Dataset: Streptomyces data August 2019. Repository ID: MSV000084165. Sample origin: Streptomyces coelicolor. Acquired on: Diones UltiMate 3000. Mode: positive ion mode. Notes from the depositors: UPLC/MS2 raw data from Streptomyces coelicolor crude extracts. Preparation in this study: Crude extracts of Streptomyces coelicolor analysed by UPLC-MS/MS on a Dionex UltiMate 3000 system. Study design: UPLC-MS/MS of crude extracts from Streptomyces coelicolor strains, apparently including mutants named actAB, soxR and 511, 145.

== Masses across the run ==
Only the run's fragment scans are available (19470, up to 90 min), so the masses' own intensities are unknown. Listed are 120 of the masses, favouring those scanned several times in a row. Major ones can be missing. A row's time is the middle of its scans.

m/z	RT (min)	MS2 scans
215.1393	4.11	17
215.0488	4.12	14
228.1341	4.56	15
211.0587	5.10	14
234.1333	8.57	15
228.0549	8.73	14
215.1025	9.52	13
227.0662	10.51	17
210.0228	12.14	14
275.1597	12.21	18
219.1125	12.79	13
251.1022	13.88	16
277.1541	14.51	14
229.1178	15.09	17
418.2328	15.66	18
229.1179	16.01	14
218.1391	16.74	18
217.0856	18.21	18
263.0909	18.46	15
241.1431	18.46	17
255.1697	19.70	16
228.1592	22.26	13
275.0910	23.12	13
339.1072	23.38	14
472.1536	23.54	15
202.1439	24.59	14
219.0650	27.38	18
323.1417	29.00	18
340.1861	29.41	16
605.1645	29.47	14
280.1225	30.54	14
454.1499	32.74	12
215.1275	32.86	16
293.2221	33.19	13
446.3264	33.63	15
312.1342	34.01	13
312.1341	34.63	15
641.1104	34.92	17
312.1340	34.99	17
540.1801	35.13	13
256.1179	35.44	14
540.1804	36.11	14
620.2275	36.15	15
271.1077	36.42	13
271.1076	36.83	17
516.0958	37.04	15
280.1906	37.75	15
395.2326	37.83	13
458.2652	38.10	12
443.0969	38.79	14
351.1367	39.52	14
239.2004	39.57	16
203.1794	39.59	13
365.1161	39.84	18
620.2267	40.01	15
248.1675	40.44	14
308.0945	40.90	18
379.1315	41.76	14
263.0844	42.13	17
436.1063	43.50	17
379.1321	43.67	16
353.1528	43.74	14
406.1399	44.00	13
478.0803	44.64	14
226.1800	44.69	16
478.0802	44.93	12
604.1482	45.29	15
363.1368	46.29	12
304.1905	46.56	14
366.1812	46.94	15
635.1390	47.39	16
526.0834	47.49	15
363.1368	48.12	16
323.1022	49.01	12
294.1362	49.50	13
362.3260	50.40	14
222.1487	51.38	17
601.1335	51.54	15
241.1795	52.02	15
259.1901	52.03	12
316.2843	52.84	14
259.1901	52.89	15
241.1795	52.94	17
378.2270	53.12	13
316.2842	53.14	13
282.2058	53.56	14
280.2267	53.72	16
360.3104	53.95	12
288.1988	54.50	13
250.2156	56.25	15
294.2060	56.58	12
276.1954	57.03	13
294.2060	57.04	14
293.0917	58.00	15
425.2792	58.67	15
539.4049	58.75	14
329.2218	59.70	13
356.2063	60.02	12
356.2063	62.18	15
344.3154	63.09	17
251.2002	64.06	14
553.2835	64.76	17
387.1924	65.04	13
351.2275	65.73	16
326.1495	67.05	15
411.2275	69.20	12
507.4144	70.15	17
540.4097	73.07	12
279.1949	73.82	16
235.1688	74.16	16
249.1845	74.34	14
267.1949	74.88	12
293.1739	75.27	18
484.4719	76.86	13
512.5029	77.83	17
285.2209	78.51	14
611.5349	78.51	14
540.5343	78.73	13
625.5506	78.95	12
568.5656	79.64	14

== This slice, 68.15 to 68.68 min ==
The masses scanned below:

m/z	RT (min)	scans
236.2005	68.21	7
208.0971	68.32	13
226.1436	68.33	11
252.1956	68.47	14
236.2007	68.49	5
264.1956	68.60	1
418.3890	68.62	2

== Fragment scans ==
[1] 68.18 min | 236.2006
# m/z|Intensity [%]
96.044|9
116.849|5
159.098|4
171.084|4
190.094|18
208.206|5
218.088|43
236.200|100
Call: Best ion formula, uncertain: C15H26NO+. The call may need more than this one scan.

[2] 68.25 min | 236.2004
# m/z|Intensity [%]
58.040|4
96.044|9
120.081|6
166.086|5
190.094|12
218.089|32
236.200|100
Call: Best ion formula, uncertain: C15H26NO+. The call may need more than this one scan.

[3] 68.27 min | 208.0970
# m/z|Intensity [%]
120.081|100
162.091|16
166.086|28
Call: Tentatively N-acetylphenylalanine, CC(=O)NC(Cc1ccccc1)C(=O)O (C11H13NO3, [M+H]+). Likely class: Carboxylic acids and derivatives.
Structure candidates for C11H13NO3 [M+H]+, most likely first:
61% N-acetylphenylalanine, CC(=O)NC(Cc1ccccc1)C(=O)O
39% other
Assigned peaks:
120.081 C8H10N+ loss of C3H4O3
162.091 C10H12NO+ loss of CH2O2
166.086 C9H12NO2+ loss of C2H2O

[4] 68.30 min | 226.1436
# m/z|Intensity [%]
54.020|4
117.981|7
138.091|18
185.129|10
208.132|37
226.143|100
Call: Ion C12H20NO3+, likely [M+H]+ of C12H19NO3; structure open.
Assigned peaks:
138.091 C8H12NO+ loss of C4H8O2
208.132 C12H18NO2+ loss of H2O
226.143 C12H20NO3+ (precursor)

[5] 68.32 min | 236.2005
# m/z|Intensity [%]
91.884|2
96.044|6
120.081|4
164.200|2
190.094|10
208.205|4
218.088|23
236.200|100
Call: Best ion formula, uncertain: C15H26NO+. The call may need more than this one scan.

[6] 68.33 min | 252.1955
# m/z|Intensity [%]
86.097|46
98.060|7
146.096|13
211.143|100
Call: Ion formula C15H26NO2+; adduct and structure open. A better scan would help confirm this. Some main peaks are unassigned, so the spectrum may be mixed.

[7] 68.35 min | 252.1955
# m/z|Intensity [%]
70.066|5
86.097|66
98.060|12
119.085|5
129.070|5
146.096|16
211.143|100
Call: Ion formula C15H26NO2+; adduct and structure open. Some main peaks are unassigned, so the spectrum may be mixed.

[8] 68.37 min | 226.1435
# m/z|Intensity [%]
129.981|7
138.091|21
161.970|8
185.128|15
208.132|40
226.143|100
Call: Ion C12H20NO3+, likely [M+H]+ of C12H19NO3; structure open.
Assigned peaks:
138.091 C8H12NO+ loss of C4H8O2
208.132 C12H18NO2+ loss of H2O
226.143 C12H20NO3+ (precursor)

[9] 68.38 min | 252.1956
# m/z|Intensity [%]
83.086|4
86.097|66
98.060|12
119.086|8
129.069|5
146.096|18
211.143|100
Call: Ion formula C15H26NO2+; adduct and structure open. Some main peaks are unassigned, so the spectrum may be mixed.

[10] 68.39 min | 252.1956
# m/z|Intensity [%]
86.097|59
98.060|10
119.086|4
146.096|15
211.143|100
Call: Ion formula C15H26NO2+; adduct and structure open. Some main peaks are unassigned, so the spectrum may be mixed.

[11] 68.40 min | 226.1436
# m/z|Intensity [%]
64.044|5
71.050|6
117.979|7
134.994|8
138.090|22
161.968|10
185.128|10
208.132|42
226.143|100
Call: Ion C12H20NO3+, likely [M+H]+ of C12H19NO3; structure open. A better scan would help confirm this.
Assigned peaks:
71.050 C4H7O+
138.090 C8H12NO+ loss of C4H8O2
208.132 C12H18NO2+ loss of H2O
226.143 C12H20NO3+ (precursor)

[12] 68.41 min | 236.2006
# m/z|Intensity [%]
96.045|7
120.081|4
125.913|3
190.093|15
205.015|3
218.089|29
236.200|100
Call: Best ion formula, uncertain: C15H26NO+. The call may need more than this one scan.

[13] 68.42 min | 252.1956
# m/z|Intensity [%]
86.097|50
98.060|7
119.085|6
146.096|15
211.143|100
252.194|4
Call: Best ion formula, uncertain: C15H26NO2+. Some main peaks are unassigned, so the spectrum may be mixed.

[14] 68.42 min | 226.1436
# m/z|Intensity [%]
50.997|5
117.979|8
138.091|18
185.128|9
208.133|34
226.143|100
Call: Ion C12H20NO3+, likely [M+H]+ of C12H19NO3; structure open.
Structure candidates for C12H19NO3 [M+H]+, most likely first:
4% 1-amino-2-(2,6-dimethoxy-4-methylphenyl)propan-2-ol, COc1cc(C)cc(OC)c1C(C)(O)CN
4% CC12CCC(C(=O)N(CCO)C1=O)C2(C)C
3% CC1CC(=O)C2C(CCN3CCC(O)C23)O1 (in silico)
89% other
Assigned peaks:
138.091 C8H12NO+ loss of C4H8O2
208.133 C12H18NO2+ loss of H2O
226.143 C12H20NO3+ (precursor)

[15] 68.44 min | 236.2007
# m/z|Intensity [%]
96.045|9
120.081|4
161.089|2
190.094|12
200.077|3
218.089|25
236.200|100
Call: Best ion formula, uncertain: C15H26NO+. The call may need more than this one scan.

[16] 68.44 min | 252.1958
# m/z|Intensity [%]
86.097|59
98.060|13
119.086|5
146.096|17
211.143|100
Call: Ion formula C15H26NO2+; adduct and structure open. Some main peaks are unassigned, so the spectrum may be mixed.

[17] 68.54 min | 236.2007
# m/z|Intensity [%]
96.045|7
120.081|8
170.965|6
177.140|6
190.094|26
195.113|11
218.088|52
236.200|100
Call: Best ion formula, uncertain: C15H26NO+. This ion alone may not settle the call.

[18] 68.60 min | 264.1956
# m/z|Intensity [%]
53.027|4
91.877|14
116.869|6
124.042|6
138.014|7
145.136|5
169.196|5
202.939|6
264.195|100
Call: Best ion formula, uncertain: C16H26NO2+.

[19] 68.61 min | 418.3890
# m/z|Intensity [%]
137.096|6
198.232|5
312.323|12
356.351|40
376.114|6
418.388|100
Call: Best ion formula, uncertain: C24H52NO4+.
Assigned peaks:
137.096 C9H13O+
312.323 C20H42NO+
356.351 C22H46NO2+ loss of C2H6O2
418.388 C24H52NO4+ (precursor)

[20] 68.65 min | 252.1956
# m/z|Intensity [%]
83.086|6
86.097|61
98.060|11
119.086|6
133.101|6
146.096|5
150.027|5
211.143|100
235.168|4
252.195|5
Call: Ion formula C15H26NO2+; adduct and structure open. Some main peaks are unassigned, so the spectrum may be mixed.

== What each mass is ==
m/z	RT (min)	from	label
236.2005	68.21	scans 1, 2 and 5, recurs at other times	tentatively C15H26NO+ (perhaps background, or a peak's tail)
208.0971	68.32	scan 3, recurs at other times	tentatively N-acetylphenylalanine, C11H13NO3 [M+H]+ (perhaps background, or a peak's tail)
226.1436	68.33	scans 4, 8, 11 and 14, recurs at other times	probably C12H19NO3 [M+H]+ (perhaps background, or a peak's tail)
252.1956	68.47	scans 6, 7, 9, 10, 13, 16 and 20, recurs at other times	probably C15H26NO2+ (the spectrum may be mixed) (perhaps background, or a peak's tail)
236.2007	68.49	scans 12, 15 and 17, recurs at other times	tentatively C15H26NO+ (perhaps background, or a peak's tail)
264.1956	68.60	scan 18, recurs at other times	tentatively C16H26NO2+ (perhaps background, or a peak's tail)
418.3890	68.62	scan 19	tentatively C24H52NO4+